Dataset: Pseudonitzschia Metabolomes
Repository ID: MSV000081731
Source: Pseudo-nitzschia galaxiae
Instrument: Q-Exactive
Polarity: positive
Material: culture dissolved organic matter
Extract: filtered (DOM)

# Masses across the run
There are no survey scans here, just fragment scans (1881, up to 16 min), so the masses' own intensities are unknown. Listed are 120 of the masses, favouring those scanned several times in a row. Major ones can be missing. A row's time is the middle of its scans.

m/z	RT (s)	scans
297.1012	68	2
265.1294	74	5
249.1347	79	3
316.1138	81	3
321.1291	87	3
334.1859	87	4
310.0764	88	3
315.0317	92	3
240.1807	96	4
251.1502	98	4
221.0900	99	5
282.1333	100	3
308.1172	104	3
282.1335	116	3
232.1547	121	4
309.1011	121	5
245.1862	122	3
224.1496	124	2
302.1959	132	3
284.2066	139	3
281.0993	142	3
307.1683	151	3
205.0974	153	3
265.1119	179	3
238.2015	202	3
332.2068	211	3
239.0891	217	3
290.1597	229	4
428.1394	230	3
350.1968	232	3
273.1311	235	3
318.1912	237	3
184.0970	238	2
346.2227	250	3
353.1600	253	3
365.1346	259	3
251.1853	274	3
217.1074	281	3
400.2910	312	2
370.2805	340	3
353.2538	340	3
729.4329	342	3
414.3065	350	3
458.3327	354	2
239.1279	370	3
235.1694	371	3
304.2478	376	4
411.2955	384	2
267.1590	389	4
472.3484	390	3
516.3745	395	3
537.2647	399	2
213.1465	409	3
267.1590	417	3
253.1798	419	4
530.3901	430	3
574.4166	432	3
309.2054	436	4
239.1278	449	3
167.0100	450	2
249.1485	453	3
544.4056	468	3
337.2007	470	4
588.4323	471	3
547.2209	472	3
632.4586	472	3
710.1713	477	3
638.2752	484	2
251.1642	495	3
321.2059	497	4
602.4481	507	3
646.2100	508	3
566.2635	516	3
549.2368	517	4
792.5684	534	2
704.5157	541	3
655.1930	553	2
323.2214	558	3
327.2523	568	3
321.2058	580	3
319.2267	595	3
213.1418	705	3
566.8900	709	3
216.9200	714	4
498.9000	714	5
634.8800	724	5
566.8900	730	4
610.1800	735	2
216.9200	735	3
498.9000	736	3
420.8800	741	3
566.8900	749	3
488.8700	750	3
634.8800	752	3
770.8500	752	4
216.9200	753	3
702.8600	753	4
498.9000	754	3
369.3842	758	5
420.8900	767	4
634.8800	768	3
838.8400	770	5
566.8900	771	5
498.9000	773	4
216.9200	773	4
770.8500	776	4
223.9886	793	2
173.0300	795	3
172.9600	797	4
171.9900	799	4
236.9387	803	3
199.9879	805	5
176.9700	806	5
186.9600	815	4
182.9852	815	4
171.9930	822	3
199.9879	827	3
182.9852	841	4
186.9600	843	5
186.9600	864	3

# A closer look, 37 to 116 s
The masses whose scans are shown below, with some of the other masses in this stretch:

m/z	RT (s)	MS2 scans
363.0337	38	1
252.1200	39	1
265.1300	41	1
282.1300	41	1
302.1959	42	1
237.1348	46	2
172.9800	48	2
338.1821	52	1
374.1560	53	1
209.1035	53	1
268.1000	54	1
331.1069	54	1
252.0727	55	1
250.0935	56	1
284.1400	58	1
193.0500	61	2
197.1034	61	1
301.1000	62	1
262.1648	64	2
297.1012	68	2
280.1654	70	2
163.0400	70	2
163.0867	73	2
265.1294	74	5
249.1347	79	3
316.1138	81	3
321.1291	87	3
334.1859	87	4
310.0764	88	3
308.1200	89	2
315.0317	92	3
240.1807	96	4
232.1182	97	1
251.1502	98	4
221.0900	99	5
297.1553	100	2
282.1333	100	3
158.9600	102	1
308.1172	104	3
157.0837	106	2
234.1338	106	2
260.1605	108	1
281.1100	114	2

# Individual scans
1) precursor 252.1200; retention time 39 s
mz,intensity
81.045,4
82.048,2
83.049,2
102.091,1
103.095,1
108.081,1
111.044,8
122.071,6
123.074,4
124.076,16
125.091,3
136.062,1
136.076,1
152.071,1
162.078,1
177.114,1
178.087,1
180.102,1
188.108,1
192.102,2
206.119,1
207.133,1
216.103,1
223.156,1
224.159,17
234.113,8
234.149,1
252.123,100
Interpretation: Fragments with one fitting formula: 162.078 C7H8N5+, 136.062 C5H6N5+, 124.076 C7H10NO+, 111.044 C6H7O2+, 108.081 C7H10N+, 102.091 C5H12NO+, 83.049 C5H7O+.

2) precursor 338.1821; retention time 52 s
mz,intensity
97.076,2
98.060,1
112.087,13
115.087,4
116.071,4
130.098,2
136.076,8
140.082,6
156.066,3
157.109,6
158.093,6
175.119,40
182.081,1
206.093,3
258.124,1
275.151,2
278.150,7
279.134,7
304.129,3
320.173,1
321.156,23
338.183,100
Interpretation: Ion C15H24N5O4+, likely [M+H]+ of C15H23N5O4; structure open.
Assigned peaks: m/z 338.183 C15H24N5O4+ precursor; m/z 321.156 C15H21N4O4+ (NH3 lost); m/z 279.134 C14H19N2O4+ (CH5N3 lost); m/z 278.150 C14H20N3O3+ (CH4N2O lost); m/z 275.151 C14H19N4O2+ (CH5NO2 lost); m/z 206.093 C10H12N3O2+ (C5H12N2O2 lost); m/z 175.119 C6H15N4O2+ (C9H9NO2 lost); m/z 158.093 C6H12N3O2+ (C9H12N2O2 lost); m/z 157.109 C6H13N4O+ (C9H11NO3 lost); m/z 156.066 C7H10NO3+ (C8H14N4O lost); m/z 140.082 C6H10N3O+ (C9H14N2O3 lost); m/z 136.076 C8H10NO+; m/z 130.098 C5H12N3O+; m/z 116.071 C5H10NO2+; m/z 115.087 C5H11N2O+; m/z 112.087 C5H10N3+; m/z 97.076 C5H9N2+
Ranked candidates for C15H23N5O4 [M+H]+: 0.44 Arginyltyrosine, N=C(N)NCCCC(N)C(=O)NC(Cc1ccc(O)cc1)C(=O)O; 0.25 Kyotorphin, N=C(N)NCCCC(NC(=O)C(N)Cc1ccc(O)cc1)C(=O)O; 0.31 other

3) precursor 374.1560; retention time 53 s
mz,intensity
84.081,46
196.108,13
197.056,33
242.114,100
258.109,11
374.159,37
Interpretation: Ion C15H24N3O8+, likely [M+H]+ of C15H23N3O8; structure open.
Assigned peaks: m/z 374.159 C15H24N3O8+ precursor; m/z 258.109 C10H16N3O5+ (C5H8O3 lost); m/z 242.114 C10H16N3O4+ (C5H8O4 lost); m/z 197.056 C8H9N2O4+ (C7H15NO4 lost); m/z 196.108 C9H14N3O2+ (C6H10O6 lost); m/z 84.081 C5H10N+
Ranked candidates for C15H23N3O8 [M+H]+: 0.18 CN(C)C(CCn1c(=O)ccn(C2OC(CO)C(O)C2O)c1=O)C(=O)O (in silico); 0.82 other

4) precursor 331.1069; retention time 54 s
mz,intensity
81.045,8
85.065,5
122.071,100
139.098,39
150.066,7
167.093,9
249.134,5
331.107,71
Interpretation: Ion C12H19N4O5S+, likely [M+H]+ of C12H18N4O5S; structure open.
Assigned peaks: m/z 331.107 C12H19N4O5S+ precursor; m/z 249.134 C12H17N4O2+ (H2O3S lost); m/z 167.093 C7H11N4O+ (C5H8O4S lost); m/z 150.066 C7H8N3O+ (C5H11NO4S lost); m/z 139.098 C6H11N4+ (C6H8O5S lost); m/z 122.071 C6H8N3+; m/z 85.065 C5H9O+; m/z 81.045 C4H5N2+
Ranked candidates for C12H18N4O5S [M+H]+: 0.34 CC(=C(CCO)S(=O)(=O)O)N(C=O)Cc1cnc(C)nc1N; 0.66 other

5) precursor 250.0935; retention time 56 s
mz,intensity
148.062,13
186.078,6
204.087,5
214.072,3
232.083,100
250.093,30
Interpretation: Ion C10H12N5O3+, likely [M+H]+ of C10H11N5O3; structure open.
Assigned peaks: m/z 250.093 C10H12N5O3+ precursor; m/z 232.083 C10H10N5O2+ (H2O lost); m/z 186.078 C9H8N5+ (CH2O2 + H2O lost); m/z 148.062 C6H6N5+ (C4H6O3 lost)
Ranked candidates for C10H11N5O3 [M+H]+: 0.08 O=C(O)C(=CCNc1ncnc2nc[nH]c12)CO (in silico); 0.06 8,5'-Cyclo-2'-deoxyadenosine, Nc1ncnc2c1nc1n2C2CC(O)C(O2)C1O; 0.86 other

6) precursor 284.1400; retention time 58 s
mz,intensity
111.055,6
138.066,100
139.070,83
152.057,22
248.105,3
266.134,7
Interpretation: Fragments with one fitting formula: 138.066 C6H8N3O+, 111.055 C5H7N2O+.

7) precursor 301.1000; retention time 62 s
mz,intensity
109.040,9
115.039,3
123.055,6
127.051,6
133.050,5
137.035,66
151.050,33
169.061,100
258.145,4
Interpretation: Fragments with one fitting formula: 133.050 C5H9O4+, 127.051 C5H7N2O2+, 123.055 C6H7N2O+, 109.040 C5H5N2O+.

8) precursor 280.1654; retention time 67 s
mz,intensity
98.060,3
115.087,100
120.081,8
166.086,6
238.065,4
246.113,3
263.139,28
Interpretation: Ion C14H22N3O3+, likely [M+H]+ of C14H21N3O3; structure open. Likely class: Carboxylic acids and derivatives.
Assigned peaks: m/z 263.139 C14H19N2O3+ (NH3 lost); m/z 166.086 C9H12NO2+ (C5H10N2O lost); m/z 120.081 C8H10N+ (C6H12N2O3 lost); m/z 115.087 C5H11N2O+ (C9H11NO2 lost)
Ranked candidates for C14H21N3O3 [M+H]+: 0.13 2-[[(2R)-2,5-diaminopentanoyl]amino]-3-phenylpropanoic acid, NCCCC(N)C(=O)NC(Cc1ccccc1)C(=O)O (in silico); 0.87 other

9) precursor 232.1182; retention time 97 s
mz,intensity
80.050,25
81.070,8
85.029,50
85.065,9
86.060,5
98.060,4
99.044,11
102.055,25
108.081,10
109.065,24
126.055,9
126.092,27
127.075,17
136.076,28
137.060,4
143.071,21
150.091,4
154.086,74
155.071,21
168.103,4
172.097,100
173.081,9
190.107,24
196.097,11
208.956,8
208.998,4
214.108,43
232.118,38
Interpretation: Ion C10H18NO5+, likely [M+H]+ of C10H17NO5; structure open.
Assigned peaks: m/z 232.118 C10H18NO5+ precursor; m/z 214.108 C10H16NO4+ (H2O lost); m/z 196.097 C10H14NO3+ (2 H2O lost); m/z 190.107 C8H16NO4+ (C2H2O lost); m/z 173.081 C8H13O4+ (C2H5NO lost); m/z 172.097 C8H14NO3+ (C2H4O2 lost); m/z 168.103 C9H14NO2+ (CH2O2 + H2O lost); m/z 155.071 C8H11O3+ (C2H7NO2 lost); m/z 154.086 C8H12NO2+ (C2H6O3 lost); m/z 143.071 C7H11O3+ (C3H7NO2 lost); m/z 137.060 C8H9O2+; m/z 136.076 C8H10NO+; m/z 127.075 C7H11O2+ (C3H7NO3 lost); m/z 126.092 C7H12NO+ (C3H6O4 lost); m/z 126.055 C6H8NO2+ (C4H10O3 lost); m/z 109.065 C7H9O+ (C3H9NO4 lost); m/z 108.081 C7H10N+ (C3H8O5 lost); m/z 102.055 C4H8NO2+ (C6H10O3 lost); m/z 99.044 C5H7O2+ (C5H11NO3 lost); m/z 98.060 C5H8NO+ (C5H10O4 lost); m/z 86.060 C4H8NO+ (C6H10O4 lost); m/z 85.065 C5H9O+ (C5H9NO4 lost); m/z 85.029 C4H5O2+ (C6H13NO3 lost); m/z 81.070 C6H9+ (C4H9NO5 lost); m/z 80.050 C5H6N+ (C5H12O5 lost)

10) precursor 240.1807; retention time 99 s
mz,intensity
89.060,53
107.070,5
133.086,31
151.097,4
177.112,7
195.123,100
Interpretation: Likely 3,6,9,12-Tetraoxatetradecan-1-ol, CCOCCOCCOCCOCCO (C10H22O5, [M+NH4]+). Likely class: Organooxygen compounds.
Assigned peaks: m/z 195.123 C8H19O5+ (C2H7N lost); m/z 177.112 C8H17O4+; m/z 151.097 C6H15O4+ (piece *OCCOCCOCCO); m/z 107.070 C4H11O3+ (piece *OCCOCCO); m/z 89.060 C4H9O2+
Ranked candidates for C10H22O5 [M+NH4]+: 0.73 3,6,9,12-Tetraoxatetradecan-1-ol, CCOCCOCCOCCOCCO; 0.27 other

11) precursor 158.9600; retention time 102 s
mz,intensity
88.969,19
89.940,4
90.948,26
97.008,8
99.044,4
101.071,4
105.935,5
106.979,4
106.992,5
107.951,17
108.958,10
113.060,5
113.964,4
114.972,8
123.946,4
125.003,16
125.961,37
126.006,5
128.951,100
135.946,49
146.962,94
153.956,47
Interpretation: Reads as inorganic or metal-containing ion.

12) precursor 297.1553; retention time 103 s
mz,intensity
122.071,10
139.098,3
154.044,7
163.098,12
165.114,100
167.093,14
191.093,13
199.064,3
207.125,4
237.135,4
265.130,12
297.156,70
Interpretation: Losses from the precursor: CH4O to 265.130, C5H8O4 to 165.114. Fragments with one fitting formula: 167.093 C7H11N4O+, 165.114 C8H13N4+, 163.098 C8H11N4+, 122.071 C6H8N3+. Tentative formulas, best first: C13H21N4O4+ 0.21.

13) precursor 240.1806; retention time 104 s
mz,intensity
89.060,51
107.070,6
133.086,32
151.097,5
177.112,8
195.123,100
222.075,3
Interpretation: Likely 3,6,9,12-Tetraoxatetradecan-1-ol, CCOCCOCCOCCOCCO (C10H22O5, [M+NH4]+). Likely class: Organooxygen compounds.
Assigned peaks: m/z 195.123 C8H19O5+ (C2H7N lost); m/z 177.112 C8H17O4+; m/z 151.097 C6H15O4+ (piece *OCCOCCOCCO); m/z 107.070 C4H11O3+ (piece *OCCOCCO); m/z 89.060 C4H9O2+
Ranked candidates for C10H22O5 [M+NH4]+: 0.73 3,6,9,12-Tetraoxatetradecan-1-ol, CCOCCOCCOCCOCCO; 0.27 other

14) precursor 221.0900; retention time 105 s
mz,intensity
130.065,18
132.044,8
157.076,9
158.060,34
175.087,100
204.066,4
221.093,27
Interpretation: Ion C11H13N2O3+, likely [M+H]+ of C11H12N2O3; structure open.
Assigned peaks: m/z 221.093 C11H13N2O3+ precursor; m/z 175.087 C10H11N2O+ (CH2O2 lost); m/z 158.060 C10H8NO+ (CH5NO2 lost); m/z 157.076 C10H9N2+ (CH2O2 + H2O lost); m/z 132.044 C8H6NO+ (C3H7NO2 lost); m/z 130.065 C9H8N+ (C2H5NO3 lost)
Ranked candidates: 0.10 Oxindolylalanine, NC(CC1C(=O)Nc2ccccc21)C(=O)O as [M+H]+; 0.06 2-hydroxy-tryptophan, NC(Cc1c(O)[nH]c2ccccc12)C(=O)O as [M+H]+; 0.03 NC(Cc1cccc(CC(=O)NO)c1)C(=O)O as [M+H-H2O]+; 0.81 other

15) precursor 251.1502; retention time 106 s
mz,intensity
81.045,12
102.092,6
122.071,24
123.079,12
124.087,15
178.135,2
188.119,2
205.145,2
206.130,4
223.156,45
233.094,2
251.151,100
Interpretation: Ion C12H19N4O2+, likely [M+H]+ of C12H18N4O2; structure open. Likely class: Diazines.
Assigned peaks: m/z 251.151 C12H19N4O2+ precursor; m/z 223.156 C11H19N4O+ (CO lost); m/z 206.130 C11H16N3O+ (CH3NO lost); m/z 205.145 C11H17N4+ (CH2O2 lost); m/z 124.087 C6H10N3+ (C6H9NO2 lost); m/z 123.079 C6H9N3+•; m/z 122.071 C6H8N3+ (C6H11NO2 lost); m/z 102.092 C5H12NO+ (C7H7N3O lost); m/z 81.045 C4H5N2+ (C8H14N2O2 lost)
Ranked candidates for C12H18N4O2 [M+H]+: 0.19 CC(=CCCO)N(C=O)Cc1cnc(C)nc1N; 0.09 CCC(=O)C(C)N(C=O)Cc1cnc(C)nc1N (in silico); 0.72 other

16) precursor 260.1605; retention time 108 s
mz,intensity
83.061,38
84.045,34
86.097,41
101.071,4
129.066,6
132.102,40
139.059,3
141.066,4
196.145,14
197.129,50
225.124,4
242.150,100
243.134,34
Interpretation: Ion C11H22N3O4+, likely [M+H]+ of C11H21N3O4; structure open. Likely class: Carboxylic acids and derivatives.
Assigned peaks: m/z 243.134 C11H19N2O4+ (NH3 lost); m/z 242.150 C11H20N3O3+ (H2O lost); m/z 197.129 C10H17N2O2+ (CH5NO2 lost); m/z 196.145 C10H18N3O+ (CH2O2 + H2O lost); m/z 132.102 C6H14NO2+ (C5H8N2O2 lost); m/z 129.066 C5H9N2O2+ (C6H13NO2 lost); m/z 101.071 C4H9N2O+ (C7H13NO3 lost); m/z 86.097 C5H12N+ (C6H10N2O4 lost); m/z 84.045 C4H6NO+ (C7H16N2O3 lost); m/z 83.061 C4H7N2+ (C7H15NO4 lost)
Ranked candidates for C11H21N3O4 [M+H]+: 0.10 Gln-Ile, CCC(C)C(NC(=O)C(N)CCC(N)=O)C(=O)O; 0.06 Gln-Leu, CC(C)CC(NC(=O)C(N)CCC(N)=O)C(=O)O; 0.84 other

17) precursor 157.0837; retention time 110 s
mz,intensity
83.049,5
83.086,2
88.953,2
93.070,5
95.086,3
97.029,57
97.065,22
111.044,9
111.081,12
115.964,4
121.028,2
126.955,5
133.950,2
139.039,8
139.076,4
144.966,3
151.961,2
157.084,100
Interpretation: Fragments with one fitting formula: 111.044 C6H7O2+, 97.029 C5H5O2+, 83.049 C5H7O+.

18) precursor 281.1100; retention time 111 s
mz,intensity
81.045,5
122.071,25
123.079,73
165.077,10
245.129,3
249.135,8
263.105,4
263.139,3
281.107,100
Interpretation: Tentative formulas, best first: C8H17N4O7+ 0.55. The first would be C8H16N4O7 as [M+H]+. If C8H17N4O7+: fragments: 165.077 C7H9N4O+, 122.071 C6H8N3+, 81.045 C4H5N2+.

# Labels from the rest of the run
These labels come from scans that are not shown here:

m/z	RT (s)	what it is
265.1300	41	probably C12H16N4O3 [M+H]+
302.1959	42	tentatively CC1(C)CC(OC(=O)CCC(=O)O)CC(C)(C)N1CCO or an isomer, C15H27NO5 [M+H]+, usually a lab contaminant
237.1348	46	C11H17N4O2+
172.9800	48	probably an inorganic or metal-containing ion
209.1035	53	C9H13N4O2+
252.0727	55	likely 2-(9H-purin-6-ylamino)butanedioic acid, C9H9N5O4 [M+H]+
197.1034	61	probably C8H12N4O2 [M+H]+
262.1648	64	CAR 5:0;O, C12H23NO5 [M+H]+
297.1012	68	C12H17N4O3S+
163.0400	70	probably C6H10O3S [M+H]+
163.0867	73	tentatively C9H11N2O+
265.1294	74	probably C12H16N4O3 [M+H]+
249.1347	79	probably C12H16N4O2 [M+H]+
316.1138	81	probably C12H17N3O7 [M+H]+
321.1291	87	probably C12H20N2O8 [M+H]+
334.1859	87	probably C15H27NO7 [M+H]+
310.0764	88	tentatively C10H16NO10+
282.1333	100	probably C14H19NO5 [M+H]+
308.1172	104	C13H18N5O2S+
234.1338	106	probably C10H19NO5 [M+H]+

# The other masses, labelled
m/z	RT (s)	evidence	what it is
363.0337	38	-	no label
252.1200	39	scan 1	no label
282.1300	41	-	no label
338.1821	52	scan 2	probably C15H23N5O4 [M+H]+
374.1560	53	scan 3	probably C15H23N3O8 [M+H]+
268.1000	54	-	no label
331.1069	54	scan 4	probably C12H18N4O5S [M+H]+
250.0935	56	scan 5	probably C10H11N5O3 [M+H]+
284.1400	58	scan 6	no label
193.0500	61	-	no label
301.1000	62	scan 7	no label
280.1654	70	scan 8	probably C14H21N3O3 [M+H]+
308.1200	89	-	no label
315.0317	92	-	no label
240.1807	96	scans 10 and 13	likely 3,6,9,12-Tetraoxatetradecan-1-ol, C10H22O5 [M+NH4]+, usually a lab contaminant
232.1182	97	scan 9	probably C10H17NO5 [M+H]+
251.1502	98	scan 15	probably C12H18N4O2 [M+H]+
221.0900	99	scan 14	probably C11H12N2O3 [M+H]+
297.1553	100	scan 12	no label
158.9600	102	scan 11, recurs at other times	probably an inorganic or metal-containing ion (perhaps background, or a peak's tail)
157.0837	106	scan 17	no label
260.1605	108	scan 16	probably C11H21N3O4 [M+H]+
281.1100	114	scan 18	no label